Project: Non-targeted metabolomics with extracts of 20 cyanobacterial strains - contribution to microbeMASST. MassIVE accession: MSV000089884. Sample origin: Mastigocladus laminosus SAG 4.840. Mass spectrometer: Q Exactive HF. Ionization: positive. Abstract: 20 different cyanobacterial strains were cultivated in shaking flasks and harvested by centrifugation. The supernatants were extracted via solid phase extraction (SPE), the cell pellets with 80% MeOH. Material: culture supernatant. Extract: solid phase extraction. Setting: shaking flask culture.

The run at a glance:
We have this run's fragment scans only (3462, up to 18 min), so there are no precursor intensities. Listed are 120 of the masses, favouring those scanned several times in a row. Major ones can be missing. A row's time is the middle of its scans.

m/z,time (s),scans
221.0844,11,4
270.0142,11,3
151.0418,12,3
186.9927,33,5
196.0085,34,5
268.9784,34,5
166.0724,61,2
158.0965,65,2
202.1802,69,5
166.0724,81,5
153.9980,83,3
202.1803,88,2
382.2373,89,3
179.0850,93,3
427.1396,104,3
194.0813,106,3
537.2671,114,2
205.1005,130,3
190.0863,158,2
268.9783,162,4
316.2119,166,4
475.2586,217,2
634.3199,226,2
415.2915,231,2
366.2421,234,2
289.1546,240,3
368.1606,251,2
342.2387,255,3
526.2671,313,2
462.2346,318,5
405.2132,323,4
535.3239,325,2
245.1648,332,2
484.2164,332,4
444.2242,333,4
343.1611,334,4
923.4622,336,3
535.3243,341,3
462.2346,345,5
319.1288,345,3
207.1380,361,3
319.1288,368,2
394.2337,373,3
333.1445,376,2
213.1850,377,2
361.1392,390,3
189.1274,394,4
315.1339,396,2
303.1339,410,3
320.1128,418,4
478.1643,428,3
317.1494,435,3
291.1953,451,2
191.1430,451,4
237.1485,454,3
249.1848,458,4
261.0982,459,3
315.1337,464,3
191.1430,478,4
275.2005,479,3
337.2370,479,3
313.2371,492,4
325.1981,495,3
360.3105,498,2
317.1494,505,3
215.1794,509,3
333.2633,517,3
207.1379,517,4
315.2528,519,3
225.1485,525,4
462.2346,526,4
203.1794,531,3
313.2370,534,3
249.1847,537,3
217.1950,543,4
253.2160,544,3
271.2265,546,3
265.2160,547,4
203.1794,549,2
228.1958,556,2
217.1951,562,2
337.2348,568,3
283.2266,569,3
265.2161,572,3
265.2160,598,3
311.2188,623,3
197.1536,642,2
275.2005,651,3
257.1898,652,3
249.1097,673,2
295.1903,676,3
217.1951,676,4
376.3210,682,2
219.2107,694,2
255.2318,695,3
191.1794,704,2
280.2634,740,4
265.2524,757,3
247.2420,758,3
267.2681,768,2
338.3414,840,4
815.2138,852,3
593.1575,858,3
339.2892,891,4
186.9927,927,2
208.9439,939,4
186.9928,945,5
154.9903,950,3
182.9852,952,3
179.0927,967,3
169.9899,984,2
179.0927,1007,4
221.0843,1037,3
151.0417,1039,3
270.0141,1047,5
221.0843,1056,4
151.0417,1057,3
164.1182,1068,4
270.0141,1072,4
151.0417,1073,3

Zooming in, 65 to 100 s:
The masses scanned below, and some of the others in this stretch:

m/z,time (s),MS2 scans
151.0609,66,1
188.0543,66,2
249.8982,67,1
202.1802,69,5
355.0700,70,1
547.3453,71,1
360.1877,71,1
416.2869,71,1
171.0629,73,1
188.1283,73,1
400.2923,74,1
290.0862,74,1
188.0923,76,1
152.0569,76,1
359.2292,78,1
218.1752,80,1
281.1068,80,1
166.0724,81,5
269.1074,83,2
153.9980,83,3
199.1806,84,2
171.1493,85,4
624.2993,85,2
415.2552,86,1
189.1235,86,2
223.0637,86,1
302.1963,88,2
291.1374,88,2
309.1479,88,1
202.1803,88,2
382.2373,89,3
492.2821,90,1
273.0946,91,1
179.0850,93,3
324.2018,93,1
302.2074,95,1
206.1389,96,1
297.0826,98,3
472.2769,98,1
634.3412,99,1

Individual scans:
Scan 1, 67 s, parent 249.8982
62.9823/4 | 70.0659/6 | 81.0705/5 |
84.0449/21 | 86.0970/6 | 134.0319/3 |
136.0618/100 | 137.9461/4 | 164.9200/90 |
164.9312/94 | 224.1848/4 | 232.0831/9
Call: Unknown.

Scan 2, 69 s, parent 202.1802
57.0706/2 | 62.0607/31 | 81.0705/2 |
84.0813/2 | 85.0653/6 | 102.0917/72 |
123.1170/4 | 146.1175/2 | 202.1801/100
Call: Level 2: 4-Hydroxy-1-(2-hydroxyethyl)-2,2,6,6-tetramethylpiperidine | C11H23NO2 | [M+H]+ | C(CO)N1C(C)(C)CC(O)CC1(C)C Isomers are not excluded.
Fragment ions:
62.0607: C2H8NO+
81.0705: C6H9+
84.0813: C5H10N+ tetrahydropyridinium (piperidine type)
85.0653: C5H9O+
102.0917: C5H12NO+
123.1170: C9H15+
146.1175: C7H16NO2+
202.1801: C11H24NO2+ precursor

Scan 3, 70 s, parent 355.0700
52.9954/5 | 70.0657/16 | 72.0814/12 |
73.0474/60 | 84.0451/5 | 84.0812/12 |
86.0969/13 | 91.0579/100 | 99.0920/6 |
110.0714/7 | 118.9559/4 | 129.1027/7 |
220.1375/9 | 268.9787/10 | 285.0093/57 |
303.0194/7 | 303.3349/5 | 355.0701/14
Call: Likely siloxane background ion.

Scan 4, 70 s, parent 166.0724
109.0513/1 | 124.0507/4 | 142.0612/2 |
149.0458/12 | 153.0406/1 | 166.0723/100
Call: Likely formula C6H7N5O ([M+H]+, ion C6H8N5O+).
Fragment ions:
109.0513: C4H5N4+
124.0507: C5H6N3O+
149.0458: C6H5N4O+
166.0723: C6H8N5O+ precursor
Structure candidates for C6H7N5O [M+H]+, most likely first:
7-MeG, Cn1cnc2nc(N)nc(O)c21 (27%)
not listed (73%)

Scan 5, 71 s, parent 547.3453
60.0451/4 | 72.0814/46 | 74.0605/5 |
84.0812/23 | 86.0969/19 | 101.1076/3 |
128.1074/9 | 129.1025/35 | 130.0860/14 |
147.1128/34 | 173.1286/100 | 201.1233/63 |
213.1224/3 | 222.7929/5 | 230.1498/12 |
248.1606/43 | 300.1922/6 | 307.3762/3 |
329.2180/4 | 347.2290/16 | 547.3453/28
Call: Likely formula C24H46N6O8 ([M+H]+, ion C24H47N6O8+). Class: Carboxylic acids and derivatives.
Fragment ions:
72.0814: C4H10N+
74.0605: C3H8NO+
84.0812: C5H10N+
86.0969: C5H12N+
128.1074: C7H14NO+
129.1025: C6H13N2O+
130.0860: C6H12NO2+
147.1128: C6H15N2O2+
173.1286: C8H17N2O2+
201.1233: C9H17N2O3+
230.1498: C10H20N3O3+
248.1606: C10H22N3O4+
300.1922: C14H26N3O4+
347.2290: C15H31N4O5+
547.3453: C24H47N6O8+ precursor

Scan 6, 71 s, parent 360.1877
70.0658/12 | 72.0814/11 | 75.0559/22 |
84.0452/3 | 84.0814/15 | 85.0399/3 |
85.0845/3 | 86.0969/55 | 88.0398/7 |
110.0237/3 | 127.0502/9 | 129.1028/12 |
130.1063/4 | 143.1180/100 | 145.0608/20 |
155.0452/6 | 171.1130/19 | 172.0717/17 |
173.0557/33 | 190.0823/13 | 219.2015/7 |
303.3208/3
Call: Likely formula C14H25N5O6 ([M+H]+, ion C14H26N5O6+). Class: Polypeptides.
Fragment ions:
70.0658: C4H8N+
72.0814: C4H10N+
75.0559: C2H7N2O+
84.0814: C5H10N+
86.0969: C5H12N+
88.0398: C3H6NO2+
127.0502: C5H7N2O2+
129.1028: C6H13N2O+
143.1180: C7H15N2O+
145.0608: C5H9N2O3+
155.0452: C6H7N2O3+
171.1130: C8H15N2O2+
172.0717: C6H10N3O3+
173.0557: C6H9N2O4+
190.0823: C6H12N3O4+

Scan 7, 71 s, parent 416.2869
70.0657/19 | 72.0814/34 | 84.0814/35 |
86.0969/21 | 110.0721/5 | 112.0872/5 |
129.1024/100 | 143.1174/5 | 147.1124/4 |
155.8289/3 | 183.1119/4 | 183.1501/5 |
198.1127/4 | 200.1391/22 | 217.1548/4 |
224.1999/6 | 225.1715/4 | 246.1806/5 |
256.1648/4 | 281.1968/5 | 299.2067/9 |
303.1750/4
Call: Likely formula C19H37N5O5 ([M+H]+, ion C19H38N5O5+).
Fragment ions:
70.0657: C4H8N+
72.0814: C4H10N+
84.0814: C5H10N+
86.0969: C5H12N+
110.0721: C5H8N3+
112.0872: C5H10N3+
129.1024: C6H13N2O+
143.1174: C7H15N2O+
147.1124: C6H15N2O2+
183.1501: C10H19N2O+
200.1391: C9H18N3O2+
217.1548: C10H21N2O3+

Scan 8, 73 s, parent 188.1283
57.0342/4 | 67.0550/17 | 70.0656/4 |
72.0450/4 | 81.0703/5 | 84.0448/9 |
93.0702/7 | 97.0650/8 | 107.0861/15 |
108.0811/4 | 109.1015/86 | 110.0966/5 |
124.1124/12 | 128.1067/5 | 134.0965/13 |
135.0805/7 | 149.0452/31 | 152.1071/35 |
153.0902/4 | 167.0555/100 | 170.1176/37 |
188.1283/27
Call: The ion is C9H18NO3+.
Fragment ions:
67.0550: C5H7+
81.0703: C6H9+
84.0448: C4H6NO+
93.0702: C7H9+
97.0650: C6H9O+
107.0861: C8H11+
108.0811: C7H10N+
109.1015: C8H13+
110.0966: C7H12N+
124.1124: C8H14N+
128.1067: C7H14NO+
134.0965: C9H12N+
135.0805: C9H11O+
152.1071: C9H14NO+
170.1176: C9H16NO2+
188.1283: C9H18NO3+ precursor

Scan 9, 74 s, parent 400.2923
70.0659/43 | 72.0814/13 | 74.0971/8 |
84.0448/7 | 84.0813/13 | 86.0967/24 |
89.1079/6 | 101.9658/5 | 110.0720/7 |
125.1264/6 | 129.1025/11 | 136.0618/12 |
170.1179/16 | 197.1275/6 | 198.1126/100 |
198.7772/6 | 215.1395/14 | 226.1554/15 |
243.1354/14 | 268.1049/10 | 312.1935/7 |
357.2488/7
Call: Small ions: 170.1179 C9H16NO2+, 136.0618 C5H6N5+, 129.1025 C6H13N2O+, 110.0720 C5H8N3+, 89.1079 C4H13N2+, 86.0967 C5H12N+, 84.0813 C5H10N+, 84.0448 C4H6NO+, 72.0814 C4H10N+. Possible markers: 86.0967 (leucine or isoleucine immonium).

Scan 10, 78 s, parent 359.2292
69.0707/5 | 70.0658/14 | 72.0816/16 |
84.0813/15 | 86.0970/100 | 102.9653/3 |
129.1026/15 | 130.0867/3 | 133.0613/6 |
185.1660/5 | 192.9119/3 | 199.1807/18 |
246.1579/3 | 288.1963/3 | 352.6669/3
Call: Likely formula C16H30N4O5 ([M+H]+, ion C16H31N4O5+).
Fragment ions:
69.0707: C5H9+
70.0658: C4H8N+
72.0816: C4H10N+
84.0813: C5H10N+
86.0970: C5H12N+
129.1026: C6H13N2O+
133.0613: C4H9N2O3+
185.1660: C10H21N2O+
199.1807: C11H23N2O+

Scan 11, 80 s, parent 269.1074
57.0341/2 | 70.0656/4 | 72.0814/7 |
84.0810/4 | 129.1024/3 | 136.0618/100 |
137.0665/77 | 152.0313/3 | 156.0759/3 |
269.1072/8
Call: The ion is C10H14N5O4+. The selected precursor is its M+1 isotope peak.

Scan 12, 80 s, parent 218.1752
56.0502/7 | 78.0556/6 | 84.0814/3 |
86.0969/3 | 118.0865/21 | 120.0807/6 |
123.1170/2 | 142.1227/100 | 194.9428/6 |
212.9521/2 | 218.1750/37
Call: The ion is C11H24NO3+.
Fragment ions:
56.0502: C3H6N+
78.0556: C2H8NO2+
118.0865: C5H12NO2+
120.0807: C8H10N+
142.1227: C8H16NO+
218.1750: C11H24NO3+ precursor

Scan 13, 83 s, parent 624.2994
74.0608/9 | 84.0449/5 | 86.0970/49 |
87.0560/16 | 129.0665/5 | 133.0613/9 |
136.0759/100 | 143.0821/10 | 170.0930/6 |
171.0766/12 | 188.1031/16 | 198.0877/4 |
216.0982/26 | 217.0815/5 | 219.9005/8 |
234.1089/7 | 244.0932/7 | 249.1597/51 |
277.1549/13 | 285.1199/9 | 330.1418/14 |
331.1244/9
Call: Small ions: 171.0766 C7H11N2O3+, 170.0930 C7H12N3O2+, 143.0821 C6H11N2O2+, 136.0759 C8H10NO+, 129.0665 C5H9N2O2+, 86.0970 C5H12N+, 84.0449 C4H6NO+. Possible markers: 136.0759 (tyrosine immonium), 86.0970 (leucine or isoleucine immonium).

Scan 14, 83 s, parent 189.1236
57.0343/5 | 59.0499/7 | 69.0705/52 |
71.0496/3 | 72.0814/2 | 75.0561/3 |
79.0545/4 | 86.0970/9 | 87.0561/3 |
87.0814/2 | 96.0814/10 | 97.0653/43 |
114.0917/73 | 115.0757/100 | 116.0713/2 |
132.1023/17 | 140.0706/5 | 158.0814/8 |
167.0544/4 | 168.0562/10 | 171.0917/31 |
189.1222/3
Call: Likely formula C8H16N2O3 ([M+H]+, ion C8H17N2O3+).
Fragment ions:
57.0343: C3H5O+
59.0499: C3H7O+
69.0705: C5H9+
79.0545: C6H7+
86.0970: C5H12N+
96.0814: C6H10N+
97.0653: C6H9O+
114.0917: C6H12NO+
115.0757: C6H11O2+
132.1023: C6H14NO2+
140.0706: C7H10NO2+
158.0814: C7H12NO3+
189.1222: C8H17N2O3+ precursor

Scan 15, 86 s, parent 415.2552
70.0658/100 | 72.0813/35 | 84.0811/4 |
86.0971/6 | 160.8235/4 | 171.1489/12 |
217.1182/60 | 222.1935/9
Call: Likely formula C19H34N4O6 ([M+H]+, ion C19H35N4O6+).
Fragment ions:
70.0658: C4H8N+
72.0813: C4H10N+
84.0811: C5H10N+
86.0971: C5H12N+
171.1489: C9H19N2O+
217.1182: C9H17N2O4+
Structure candidates for C19H34N4O6 [M+H]+, most likely first:
CC(C)C(N)C(=O)NC(C(=O)N1CCCC1C(=O)NC(C(=O)O)C(C)O)C(C)C (in silico) (20%)
not listed (80%)

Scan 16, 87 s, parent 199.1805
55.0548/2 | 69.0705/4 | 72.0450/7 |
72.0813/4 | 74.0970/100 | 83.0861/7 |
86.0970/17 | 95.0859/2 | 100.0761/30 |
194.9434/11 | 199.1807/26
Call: Likely formula C11H22N2O ([M+H]+, ion C11H23N2O+).
Fragment ions:
69.0705: C5H9+
72.0450: C3H6NO+
72.0813: C4H10N+
74.0970: C4H12N+
83.0861: C6H11+
86.0970: C5H12N+
100.0761: C5H10NO+
199.1807: C11H23N2O+ precursor
Structure candidates for C11H22N2O [M+H]+, most likely first:
3-cyclohexyl-1,1-diethylurea, CCN(CC)C(=O)NC1CCCCC1 (20%)
not listed (80%)

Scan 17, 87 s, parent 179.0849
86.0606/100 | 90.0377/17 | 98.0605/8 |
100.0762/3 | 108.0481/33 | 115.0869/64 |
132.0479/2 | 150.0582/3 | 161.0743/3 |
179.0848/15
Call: The ion is C6H15N2O2S+.
Fragment ions:
86.0606: C4H8NO+
90.0377: C3H8NS+
98.0605: C5H8NO+
108.0481: C3H10NOS+
115.0869: C5H11N2O+
179.0848: C6H15N2O2S+ precursor

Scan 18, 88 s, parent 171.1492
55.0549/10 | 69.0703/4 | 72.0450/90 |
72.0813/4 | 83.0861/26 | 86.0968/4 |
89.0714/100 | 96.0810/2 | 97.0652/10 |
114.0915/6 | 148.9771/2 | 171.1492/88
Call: Likely formula C9H18N2O ([M+H]+, ion C9H19N2O+).
Fragment ions:
55.0549: C4H7+
72.0450: C3H6NO+
83.0861: C6H11+
86.0968: C5H12N+
89.0714: C3H9N2O+
97.0652: C6H9O+
114.0915: C6H12NO+
171.1492: C9H19N2O+ precursor
Structure candidates for C9H18N2O [M+H]+, most likely first:
3-Cyclohexyl-1,1-dimethylurea, CN(C)C(=O)NC1CCCCC1 (38%)
not listed (62%)

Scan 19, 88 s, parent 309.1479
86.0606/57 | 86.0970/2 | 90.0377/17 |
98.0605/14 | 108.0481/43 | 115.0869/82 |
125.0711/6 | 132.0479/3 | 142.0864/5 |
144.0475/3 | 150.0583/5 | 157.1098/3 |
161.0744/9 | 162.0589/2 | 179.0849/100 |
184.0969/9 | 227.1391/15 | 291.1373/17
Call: Likely formula C12H24N2O5S ([M+H]+, ion C12H25N2O5S+). Class: Carboxylic acids and derivatives.
Fragment ions:
86.0606: C4H8NO+
90.0377: C3H8NS+
98.0605: C5H8NO+
108.0481: C3H10NOS+
115.0869: C5H11N2O+
125.0711: C6H9N2O+
142.0864: C7H12NO2+
150.0583: C5H12NO2S+
161.0744: C6H13N2OS+
179.0849: C6H15N2O2S+
184.0969: C9H14NO3+
227.1391: C11H19N2O3+
291.1373: C12H23N2O4S+

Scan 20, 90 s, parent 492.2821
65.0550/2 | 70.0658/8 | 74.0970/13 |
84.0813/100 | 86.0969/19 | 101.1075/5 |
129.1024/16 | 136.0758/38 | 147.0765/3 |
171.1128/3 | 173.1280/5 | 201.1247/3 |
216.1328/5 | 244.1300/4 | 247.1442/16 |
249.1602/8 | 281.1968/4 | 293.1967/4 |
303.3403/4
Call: Small ions: 136.0758 C8H10NO+, 129.1024 C6H13N2O+, 101.1075 C5H13N2+, 86.0969 C5H12N+, 84.0813 C5H10N+, 74.0970 C4H12N+, 70.0658 C4H8N+. Possible markers: 136.0758 (tyrosine immonium), 86.0969 (leucine or isoleucine immonium), 84.0813 (lysine or pipecolate immonium).

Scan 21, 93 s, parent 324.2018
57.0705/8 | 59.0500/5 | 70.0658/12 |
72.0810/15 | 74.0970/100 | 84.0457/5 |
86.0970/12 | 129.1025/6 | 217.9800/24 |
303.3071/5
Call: Ranked ion formulas (unconfirmed): C14H30NO7+, score 0.64. If C14H30NO7+: assigned ions: 59.0500 C3H7O+, 57.0705 C4H9+.

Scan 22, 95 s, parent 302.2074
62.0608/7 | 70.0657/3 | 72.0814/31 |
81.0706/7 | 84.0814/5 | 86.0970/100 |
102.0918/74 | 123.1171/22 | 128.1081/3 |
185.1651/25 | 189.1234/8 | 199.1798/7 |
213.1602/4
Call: Likely formula C14H27N3O4 ([M+H]+, ion C14H28N3O4+).
Fragment ions:
62.0608: C2H8NO+
72.0814: C4H10N+
81.0706: C6H9+
84.0814: C5H10N+
86.0970: C5H12N+
102.0918: C5H12NO+
123.1171: C9H15+
185.1651: C10H21N2O+
189.1234: C8H17N2O3+

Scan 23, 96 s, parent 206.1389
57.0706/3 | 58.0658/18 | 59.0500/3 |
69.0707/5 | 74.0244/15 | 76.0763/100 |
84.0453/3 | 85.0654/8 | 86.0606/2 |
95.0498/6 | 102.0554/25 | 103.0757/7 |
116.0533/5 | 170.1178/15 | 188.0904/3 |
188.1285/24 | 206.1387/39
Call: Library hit: Dexpanthenol; C9H19NO4; [M+H]+; CC(C)(CO)C(O)C(=O)NCCCO. Stereochemistry is not determined. Belongs to Lipids and lipid-like molecules > Fatty Acyls.
Fragment ions:
57.0706: C4H9+
58.0658: C3H8N+
59.0500: C3H7O+
69.0707: C5H9+
74.0244: C2H4NO2+
76.0763: C3H10NO+
84.0453: C4H6NO+
85.0654: C5H9O+
86.0606: C4H8NO+
95.0498: C6H7O+
102.0554: C4H8NO2+ from *C(=O)NCCCO
103.0757: C5H11O2+ from *C(O)C(C)(C)CO
170.1178: C9H16NO2+
188.1285: C9H18NO3+
206.1387: C9H20NO4+ precursor

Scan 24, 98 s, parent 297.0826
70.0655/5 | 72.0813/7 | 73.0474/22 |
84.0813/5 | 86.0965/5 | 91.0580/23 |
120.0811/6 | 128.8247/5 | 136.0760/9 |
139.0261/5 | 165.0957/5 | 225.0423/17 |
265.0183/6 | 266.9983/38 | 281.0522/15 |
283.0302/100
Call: Probably not a sample metabolite as such: iron adduct ion, FeC10H25O4S+.

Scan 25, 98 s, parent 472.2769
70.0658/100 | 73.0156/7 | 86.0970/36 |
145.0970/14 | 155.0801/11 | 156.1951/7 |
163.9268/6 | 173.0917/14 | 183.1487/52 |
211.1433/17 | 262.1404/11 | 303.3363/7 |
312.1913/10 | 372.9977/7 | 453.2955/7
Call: Small ions: 86.0970 C5H12N+, 70.0658 C4H8N+. Possible markers: 86.0970 (leucine or isoleucine immonium), 70.0658 (proline immonium).

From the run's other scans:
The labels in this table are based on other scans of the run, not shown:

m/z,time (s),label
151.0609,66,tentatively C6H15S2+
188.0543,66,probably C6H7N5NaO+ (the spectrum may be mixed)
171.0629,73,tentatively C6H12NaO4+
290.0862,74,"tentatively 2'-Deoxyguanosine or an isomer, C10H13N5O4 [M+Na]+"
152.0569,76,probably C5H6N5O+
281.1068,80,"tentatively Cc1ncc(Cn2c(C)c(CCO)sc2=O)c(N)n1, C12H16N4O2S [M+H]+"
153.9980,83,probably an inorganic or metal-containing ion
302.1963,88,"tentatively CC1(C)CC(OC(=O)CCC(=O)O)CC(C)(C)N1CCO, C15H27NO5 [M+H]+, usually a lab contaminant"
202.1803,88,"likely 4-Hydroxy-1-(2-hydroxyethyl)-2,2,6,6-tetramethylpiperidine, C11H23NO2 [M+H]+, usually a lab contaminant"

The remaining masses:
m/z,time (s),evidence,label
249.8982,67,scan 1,unknown
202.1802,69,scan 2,"putatively 4-Hydroxy-1-(2-hydroxyethyl)-2,2,6,6-tetramethylpiperidine, C11H23NO2 [M+H]+, usually a lab contaminant"
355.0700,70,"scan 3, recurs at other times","probably a siloxane background ion (perhaps background, or a peak's tail)"
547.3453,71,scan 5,probably C24H46N6O8 [M+H]+
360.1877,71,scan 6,probably C14H25N5O6 [M+H]+
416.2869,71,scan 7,probably C19H37N5O5 [M+H]+
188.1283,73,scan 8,C9H18NO3+
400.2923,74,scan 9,unknown
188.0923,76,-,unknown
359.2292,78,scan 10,probably C16H30N4O5 [M+H]+
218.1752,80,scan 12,C11H24NO3+
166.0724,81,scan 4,probably C6H7N5O [M+H]+
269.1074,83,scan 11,perhaps an isotope peak of C10H14N5O4+
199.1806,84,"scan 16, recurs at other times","probably C11H22N2O [M+H]+ (perhaps background, or a peak's tail)"
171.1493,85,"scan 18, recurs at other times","probably C9H18N2O [M+H]+ (perhaps background, or a peak's tail)"
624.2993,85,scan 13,unknown
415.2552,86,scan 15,probably C19H34N4O6 [M+H]+
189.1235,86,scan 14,probably C8H16N2O3 [M+H]+
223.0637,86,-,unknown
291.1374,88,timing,probably [M+H-H2O]+ of the molecule that gives 309.1479 (C12H24N2O5S)
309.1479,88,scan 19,probably C12H24N2O5S [M+H]+
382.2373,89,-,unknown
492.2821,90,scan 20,unknown
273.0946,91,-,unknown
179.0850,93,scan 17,C6H15N2O2S+
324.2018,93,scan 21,unknown
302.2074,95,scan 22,probably C14H27N3O4 [M+H]+
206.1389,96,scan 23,"putatively Dexpanthenol, C9H19NO4 [M+H]+"
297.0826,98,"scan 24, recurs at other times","probably an iron adduct ion (perhaps background, or a peak's tail)"
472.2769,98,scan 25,unknown
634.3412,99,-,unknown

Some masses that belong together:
- At 88 s, 2 masses probably come from one molecule, C12H24N2O5S: 309.1479 [M+H]+ and 291.1374 [M+H-H2O]+.